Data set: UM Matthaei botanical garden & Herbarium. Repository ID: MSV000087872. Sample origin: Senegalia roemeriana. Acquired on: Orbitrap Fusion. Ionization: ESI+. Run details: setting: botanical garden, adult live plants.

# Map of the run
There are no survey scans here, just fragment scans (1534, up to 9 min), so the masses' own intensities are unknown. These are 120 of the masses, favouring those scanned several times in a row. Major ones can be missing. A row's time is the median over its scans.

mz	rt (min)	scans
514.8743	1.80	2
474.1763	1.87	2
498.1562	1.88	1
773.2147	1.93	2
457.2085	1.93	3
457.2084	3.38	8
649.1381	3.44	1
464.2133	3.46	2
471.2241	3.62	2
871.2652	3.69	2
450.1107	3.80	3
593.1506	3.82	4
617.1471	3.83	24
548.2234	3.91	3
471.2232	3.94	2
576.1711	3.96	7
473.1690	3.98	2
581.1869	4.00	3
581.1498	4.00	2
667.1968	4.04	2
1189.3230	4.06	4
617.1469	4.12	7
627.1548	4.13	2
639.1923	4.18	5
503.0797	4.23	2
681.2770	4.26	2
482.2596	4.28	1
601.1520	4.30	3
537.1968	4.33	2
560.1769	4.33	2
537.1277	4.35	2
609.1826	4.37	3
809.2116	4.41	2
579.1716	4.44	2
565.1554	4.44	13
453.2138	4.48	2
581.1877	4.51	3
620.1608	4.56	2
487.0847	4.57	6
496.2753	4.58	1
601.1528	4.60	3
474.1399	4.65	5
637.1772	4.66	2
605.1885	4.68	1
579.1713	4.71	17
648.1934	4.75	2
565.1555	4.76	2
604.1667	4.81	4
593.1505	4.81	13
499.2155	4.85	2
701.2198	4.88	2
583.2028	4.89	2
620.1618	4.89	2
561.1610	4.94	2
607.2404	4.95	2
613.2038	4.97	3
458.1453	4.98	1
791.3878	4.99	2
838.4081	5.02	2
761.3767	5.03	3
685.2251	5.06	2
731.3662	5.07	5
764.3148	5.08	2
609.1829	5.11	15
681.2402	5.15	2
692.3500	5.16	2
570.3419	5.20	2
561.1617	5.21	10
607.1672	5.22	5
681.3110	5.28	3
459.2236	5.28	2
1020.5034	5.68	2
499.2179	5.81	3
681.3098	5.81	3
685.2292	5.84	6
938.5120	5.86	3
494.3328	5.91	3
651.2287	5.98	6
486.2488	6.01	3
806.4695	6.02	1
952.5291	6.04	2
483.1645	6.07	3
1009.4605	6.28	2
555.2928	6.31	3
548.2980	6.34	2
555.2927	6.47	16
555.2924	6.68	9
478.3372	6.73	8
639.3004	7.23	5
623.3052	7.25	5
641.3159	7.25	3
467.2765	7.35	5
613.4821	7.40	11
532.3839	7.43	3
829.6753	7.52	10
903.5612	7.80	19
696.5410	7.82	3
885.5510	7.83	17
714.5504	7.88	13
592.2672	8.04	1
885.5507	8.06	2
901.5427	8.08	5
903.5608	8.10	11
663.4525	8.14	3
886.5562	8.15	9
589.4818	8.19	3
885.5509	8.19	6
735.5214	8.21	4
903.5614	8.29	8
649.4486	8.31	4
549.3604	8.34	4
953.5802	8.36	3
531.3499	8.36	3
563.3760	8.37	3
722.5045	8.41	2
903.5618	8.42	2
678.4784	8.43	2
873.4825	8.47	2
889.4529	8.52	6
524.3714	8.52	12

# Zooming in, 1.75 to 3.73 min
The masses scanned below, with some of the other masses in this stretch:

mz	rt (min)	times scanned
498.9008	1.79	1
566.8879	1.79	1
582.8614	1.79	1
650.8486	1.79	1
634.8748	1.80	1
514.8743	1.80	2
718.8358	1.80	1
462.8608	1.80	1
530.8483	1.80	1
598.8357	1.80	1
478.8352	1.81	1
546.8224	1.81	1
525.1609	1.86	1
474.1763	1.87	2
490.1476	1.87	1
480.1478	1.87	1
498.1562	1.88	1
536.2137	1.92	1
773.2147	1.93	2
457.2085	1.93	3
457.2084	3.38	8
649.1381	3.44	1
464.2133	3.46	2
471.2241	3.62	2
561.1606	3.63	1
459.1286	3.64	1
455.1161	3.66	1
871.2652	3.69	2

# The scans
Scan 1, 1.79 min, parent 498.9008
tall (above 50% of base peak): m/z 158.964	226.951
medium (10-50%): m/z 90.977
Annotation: Likely salt cluster ion.

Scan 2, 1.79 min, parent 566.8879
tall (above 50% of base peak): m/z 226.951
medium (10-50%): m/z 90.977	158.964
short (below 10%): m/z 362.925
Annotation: Likely salt cluster ion.

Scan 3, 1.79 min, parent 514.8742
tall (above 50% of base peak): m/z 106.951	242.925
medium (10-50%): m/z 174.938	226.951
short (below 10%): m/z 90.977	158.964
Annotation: Likely inorganic or metal-containing ion.

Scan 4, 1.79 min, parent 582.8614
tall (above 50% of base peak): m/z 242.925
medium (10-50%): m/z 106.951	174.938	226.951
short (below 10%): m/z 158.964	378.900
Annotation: Likely inorganic or metal-containing ion.

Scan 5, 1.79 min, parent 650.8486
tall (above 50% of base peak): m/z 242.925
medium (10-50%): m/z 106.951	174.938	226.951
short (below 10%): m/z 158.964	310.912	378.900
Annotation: Likely inorganic or metal-containing ion.

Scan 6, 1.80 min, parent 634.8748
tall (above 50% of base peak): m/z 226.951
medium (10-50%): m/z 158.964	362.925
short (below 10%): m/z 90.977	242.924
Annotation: Likely salt cluster ion.

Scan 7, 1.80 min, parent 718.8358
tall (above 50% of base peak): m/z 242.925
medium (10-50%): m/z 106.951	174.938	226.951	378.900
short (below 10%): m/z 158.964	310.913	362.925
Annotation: Likely salt cluster ion: C10H10O20Na10K+.

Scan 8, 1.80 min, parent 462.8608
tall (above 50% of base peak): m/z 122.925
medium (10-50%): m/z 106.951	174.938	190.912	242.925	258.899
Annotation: Likely inorganic or metal-containing ion.

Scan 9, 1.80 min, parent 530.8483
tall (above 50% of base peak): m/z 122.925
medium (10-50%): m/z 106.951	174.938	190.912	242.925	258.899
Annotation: Likely inorganic or metal-containing ion.

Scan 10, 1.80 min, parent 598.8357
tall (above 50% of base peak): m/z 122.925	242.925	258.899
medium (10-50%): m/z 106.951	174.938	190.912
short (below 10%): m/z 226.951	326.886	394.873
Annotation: Likely inorganic or metal-containing ion.

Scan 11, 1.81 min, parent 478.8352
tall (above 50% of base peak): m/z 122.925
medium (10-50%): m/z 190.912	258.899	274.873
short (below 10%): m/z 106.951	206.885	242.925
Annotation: Likely inorganic or metal-containing ion.

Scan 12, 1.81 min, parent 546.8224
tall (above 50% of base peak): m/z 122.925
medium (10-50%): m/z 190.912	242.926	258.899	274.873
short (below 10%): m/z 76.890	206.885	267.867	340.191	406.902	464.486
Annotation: Likely inorganic or metal-containing ion.

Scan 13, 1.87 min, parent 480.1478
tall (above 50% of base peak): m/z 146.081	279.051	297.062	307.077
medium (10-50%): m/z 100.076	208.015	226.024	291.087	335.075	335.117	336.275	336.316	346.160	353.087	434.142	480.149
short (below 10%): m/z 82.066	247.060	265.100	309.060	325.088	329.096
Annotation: Best ion formula, uncertain: C20H27NNaO11+. Another ion of the same compound would help confirm this.
Assigned peaks: 480.149: C20H27NNaO11+ (precursor) | 434.142: C19H25NNaO9+ | 353.087: C16H17O9+ | 309.060: C14H13O8+ | 297.062: C13H13O8+ | 291.087: C15H15O6+ | 279.051: C13H11O7+ | 247.060: C13H11O5+ | 226.024: C11H7NaO4+• | 146.081: C6H12NO3+ | 100.076: C5H10NO+ | 82.066: C5H8N+

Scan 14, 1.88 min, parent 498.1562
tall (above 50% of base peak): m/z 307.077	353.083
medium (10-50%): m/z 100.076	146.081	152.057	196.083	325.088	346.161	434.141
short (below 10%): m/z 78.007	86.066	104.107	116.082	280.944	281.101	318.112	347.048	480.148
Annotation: Losses from the precursor: CH2O2 + H2O to 434.141. Low-mass fragments fit 146.081 C6H12NO3+, 104.107 C5H14NO+, 100.076 C5H10NO+.

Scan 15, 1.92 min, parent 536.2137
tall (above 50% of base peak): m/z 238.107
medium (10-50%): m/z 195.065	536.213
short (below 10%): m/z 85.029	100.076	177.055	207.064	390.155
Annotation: Tentative formulas, best first: C26H34NO11+ 0.69. If C26H34NO11+: assigned product ions: 390.155 C20H24NO7+, 238.107 C12H16NO4+, 207.064 C11H11O4+, 195.065 C10H11O4+, 177.055 C10H9O3+, 85.029 C4H5O2+.

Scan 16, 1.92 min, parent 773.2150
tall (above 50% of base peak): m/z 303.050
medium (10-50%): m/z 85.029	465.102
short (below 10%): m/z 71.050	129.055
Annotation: C33H41O21+; most likely C33H40O21 as [M+H]+. No structure assigned. Class: Flavonoids.
Assigned peaks: 465.102: C21H21O12+ | 303.050: C15H11O7+ | 129.055: C6H9O3+ | 85.029: C4H5O2+ | 71.050: C4H7O+
Candidates for C33H40O21 [M+H]+, with the chance of each: CC1OC(OC2C(Oc3c(-c4ccc(O)c(O)c4)oc4cc(OC5OC(CO)C(O)C(O)C5O)cc(O)c4c3=O)OC(CO)C(O)C2O)C(O)C(O)C1O (0.08) | CC1OC(OCC2OC(Oc3c(-c4ccc(O)cc4)oc4cc(O)c(OC5OC(CO)C(O)C(O)C5O)c(O)c4c3=O)C(O)C(O)C2O)C(O)C(O)C1O (0.04) | CC1OC(OCC2OC(Oc3cc(O)c4c(=O)c(OC5OC(CO)C(O)C(O)C5O)c(-c5ccc(O)c(O)c5)oc4c3)C(O)C(O)C2O)C(O)C(O)C1O (0.03) | something else (0.85)

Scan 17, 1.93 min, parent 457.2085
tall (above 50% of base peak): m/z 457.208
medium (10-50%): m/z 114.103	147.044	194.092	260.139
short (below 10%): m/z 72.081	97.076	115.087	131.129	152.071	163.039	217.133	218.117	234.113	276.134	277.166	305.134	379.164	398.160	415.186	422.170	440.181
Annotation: C23H29N4O6+; most likely C23H28N4O6 as [M+H]+. No structure assigned.
Assigned peaks: 457.208: C23H29N4O6+ (precursor) | 440.181: C23H26N3O6+ | 422.170: C23H24N3O5+ | 415.186: C22H27N2O6+ | 398.160: C22H24NO6+ | 379.164: C22H23N2O4+ | 276.134: C14H18N3O3+ | 260.139: C14H18N3O2+ | 234.113: C13H16NO3+ | 218.117: C13H16NO2+ | 217.133: C13H17N2O+ | 194.092: C9H12N3O2+ | 163.039: C9H7O3+ | 152.071: C8H10NO2+ | 147.044: C9H7O2+ | 131.129: C5H15N4+ | 115.087: C5H11N2O+ | 114.103: C5H12N3+ | 97.076: C5H9N2+ | 72.081: C4H10N+

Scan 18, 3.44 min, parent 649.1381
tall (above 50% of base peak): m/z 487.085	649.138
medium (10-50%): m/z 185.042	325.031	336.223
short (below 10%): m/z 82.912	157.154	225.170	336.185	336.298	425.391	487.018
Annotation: C27H30NaO17+; most likely C27H30O17 as [M+Na]+. No structure assigned. Class: Flavonoids.
Assigned peaks: 649.138: C27H30NaO17+ (precursor) | 487.085: C21H20NaO12+ | 325.031: C15H10NaO7+ | 185.042: C6H10NaO5+
Candidates for C27H30O17 [M+Na]+, with the chance of each: q-Gal-glu, O=c1c(OC2OC(CO)C(O)C(O)C2O)c(-c2ccc(O)c(O)c2)oc2cc(OC3OC(CO)C(O)C(O)C3O)cc(O)c12 (0.10) | Quercetin 7,4'-diglucoside, O=c1c(O)c(-c2ccc(OC3OC(CO)C(O)C(O)C3O)c(O)c2)oc2cc(OC3OC(CO)C(O)C(O)C3O)cc(O)c12 (0.04) | Linocinamarin, O=c1c(OC2OC(CO)C(O)C(O)C2O)c(-c2ccc(O)cc2)oc2c(OC3OC(CO)C(O)C(O)C3O)c(O)cc(O)c12 (0.04) | Quercetin-3,4'-O-di-beta-glucoside, O=c1c(OC2OC(CO)C(O)C(O)C2O)c(-c2ccc(OC3OC(CO)C(O)C(O)C3O)c(O)c2)oc2cc(O)cc(O)c12 (0.03) | something else (0.79)

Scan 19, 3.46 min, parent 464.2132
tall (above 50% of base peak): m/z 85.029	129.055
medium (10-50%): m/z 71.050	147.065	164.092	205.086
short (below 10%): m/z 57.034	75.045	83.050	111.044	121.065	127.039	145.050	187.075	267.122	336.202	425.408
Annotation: C20H34NO11+; most likely C20H30O11 as [M+NH4]+. No structure assigned. Class: Organooxygen compounds.
Assigned peaks: 336.202: C15H30NO7+ | 267.122: C14H19O5+ | 205.086: C12H13O3+ | 187.075: C12H11O2+ | 164.092: C6H14NO4+ | 147.065: C6H11O4+ | 145.050: C6H9O4+ | 129.055: C6H9O3+ | 127.039: C6H7O3+ | 121.065: C8H9O+ | 111.044: C6H7O2+ | 85.029: C4H5O2+ | 83.050: C5H7O+ | 75.045: C3H7O2+ | 71.050: C4H7O+ | 57.034: C3H5O+
Candidates for C20H30O11 [M+NH4]+, with the chance of each: crosatoside B, CC1OC(OC2C(OCCc3ccc(O)cc3)OC(CO)C(O)C2O)C(O)C(O)C1O (0.08) | CC1OC(OCC2OC(Oc3ccc(CCO)cc3)C(O)C(O)C2O)C(O)C(O)C1O (0.07) | CC1OC(OCC2OC(OCCc3ccc(O)cc3)C(O)C(O)C2O)C(O)C(O)C1O (0.05) | something else (0.80)

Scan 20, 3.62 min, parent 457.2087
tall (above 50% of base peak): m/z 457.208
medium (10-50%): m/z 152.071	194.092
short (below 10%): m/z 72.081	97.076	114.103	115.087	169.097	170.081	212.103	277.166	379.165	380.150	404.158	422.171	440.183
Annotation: Best ion formula, uncertain: C23H29N4O6+.
Assigned peaks: 457.208: C23H29N4O6+ (precursor) | 440.183: C23H26N3O6+ | 422.171: C23H24N3O5+ | 380.150: C22H22NO5+ | 379.165: C22H23N2O4+ | 212.103: C9H14N3O3+ | 194.092: C9H12N3O2+ | 170.081: C8H12NO3+ | 169.097: C8H13N2O2+ | 152.071: C8H10NO2+ | 115.087: C5H11N2O+ | 114.103: C5H12N3+ | 97.076: C5H9N2+ | 72.081: C4H10N+

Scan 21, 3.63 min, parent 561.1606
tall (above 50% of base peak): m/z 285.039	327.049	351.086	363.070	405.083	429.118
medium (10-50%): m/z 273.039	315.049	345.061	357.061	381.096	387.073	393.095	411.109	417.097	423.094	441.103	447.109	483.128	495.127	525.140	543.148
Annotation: C27H29O13+; most likely C27H28O13 as [M+H]+. No structure assigned.
Assigned peaks: 543.148: C27H27O12+ | 525.140: C27H25O11+ | 495.127: C26H23O10+ | 483.128: C25H23O10+ | 447.109: C25H19O8+ | 441.103: C19H21O12+ | 429.118: C22H21O9+ | 423.094: C19H19O11+ | 417.097: C24H17O7+ | 411.109: C22H19O8+ | 405.083: C19H17O10+ | 393.095: C22H17O7+ | 387.073: C19H15O9+ | 381.096: C21H17O7+ | 363.070: C17H15O9+ | 357.061: C18H13O8+ | 351.086: C20H15O6+ | 345.061: C17H13O8+ | 327.049: C17H11O7+ | 315.049: C16H11O7+ | 285.039: C15H9O6+ | 273.039: C14H9O6+

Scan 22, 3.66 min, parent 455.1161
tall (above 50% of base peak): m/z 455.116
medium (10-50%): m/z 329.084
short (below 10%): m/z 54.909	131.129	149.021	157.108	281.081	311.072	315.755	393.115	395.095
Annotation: [M+Na]+ of C18H24O12; probably Licoagroside B, Cc1occc(=O)c1OC1OC(COC(=O)CC(C)(O)CC(=O)O)C(O)C(O)C1O or a near isomer.
Assigned peaks: 455.116: C18H24NaO12+ (precursor) | 395.095: C16H20NaO10+ | 393.115: C17H22NaO9+ | 329.084: C12H18NaO9+ | 281.081: C17H13O4+ | 149.021: C6H6NaO3+

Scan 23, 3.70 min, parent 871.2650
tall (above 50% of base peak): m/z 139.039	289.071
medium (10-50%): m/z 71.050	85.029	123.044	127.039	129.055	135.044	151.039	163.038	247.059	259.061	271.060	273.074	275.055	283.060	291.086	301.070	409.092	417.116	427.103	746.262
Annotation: C42H47O20+; most likely C42H46O20 as [M+H]+. No structure assigned. Class: Flavonoids.
Assigned peaks: 746.262: C40H42O14+• | 427.103: C22H19O9+ | 417.116: C21H21O9+ | 409.092: C22H17O8+ | 301.070: C16H13O6+ | 291.086: C15H15O6+ | 289.071: C15H13O6+ | 283.060: C16H11O5+ | 275.055: C14H11O6+ | 271.060: C15H11O5+ | 259.061: C14H11O5+ | 247.059: C13H11O5+ | 163.038: C9H7O3+ | 151.039: C8H7O3+ | 139.039: C7H7O3+ | 135.044: C8H7O2+ | 129.055: C6H9O3+ | 127.039: C6H7O3+ | 123.044: C7H7O2+ | 85.029: C4H5O2+ | 71.050: C4H7O+
Candidates for C42H46O20 [M+H]+, with the chance of each: CC1OC(OC2Cc3c(O)cc(O)c(C4c5c(O)cc(O)cc5OC(c5ccc(O)c(O)c5)C4OC4OC(C)C(O)C(O)C4O)c3OC2c2ccc(O)c(O)c2)C(O)C(O)C1O (in silico) (0.13) | Oc1cc(OC2OCC(O)C(OCCOC3C(O)COC(Oc4cc(O)cc5c4CC(O)C(c4ccc(O)c(O)c4)O5)C3O)C2O)c2c(c1)OC(c1ccc(O)c(O)c1)C(O)C2 (0.04) | something else (0.83)

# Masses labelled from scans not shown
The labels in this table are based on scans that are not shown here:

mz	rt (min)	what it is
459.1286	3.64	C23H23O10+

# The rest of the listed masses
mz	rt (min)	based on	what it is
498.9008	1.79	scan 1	probably a salt cluster ion
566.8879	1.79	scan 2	probably a salt cluster ion
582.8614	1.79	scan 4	probably an inorganic or metal-containing ion
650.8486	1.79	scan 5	probably an inorganic or metal-containing ion
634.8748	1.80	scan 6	probably a salt cluster ion
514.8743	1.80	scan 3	probably an inorganic or metal-containing ion
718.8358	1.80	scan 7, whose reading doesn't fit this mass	unassigned
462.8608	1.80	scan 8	probably an inorganic or metal-containing ion
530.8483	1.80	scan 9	probably an inorganic or metal-containing ion
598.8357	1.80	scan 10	probably an inorganic or metal-containing ion
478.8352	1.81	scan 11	probably an inorganic or metal-containing ion
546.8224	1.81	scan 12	probably an inorganic or metal-containing ion
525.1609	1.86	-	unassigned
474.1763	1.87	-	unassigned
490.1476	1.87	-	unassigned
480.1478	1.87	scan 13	tentatively C20H27NNaO11+
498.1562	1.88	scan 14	unassigned
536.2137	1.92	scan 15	unassigned
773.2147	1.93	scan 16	probably C33H40O21 [M+H]+
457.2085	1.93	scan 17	probably C23H28N4O6 [M+H]+
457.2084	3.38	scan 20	tentatively C23H29N4O6+
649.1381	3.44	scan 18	probably C27H30O17 [M+Na]+
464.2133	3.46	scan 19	probably C20H30O11 [M+NH4]+
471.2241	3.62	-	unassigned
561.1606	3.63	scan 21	probably C27H28O13 [M+H]+
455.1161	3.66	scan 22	likely Licoagroside B or an isomer, C18H24O12 [M+Na]+
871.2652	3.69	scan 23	probably C42H46O20 [M+H]+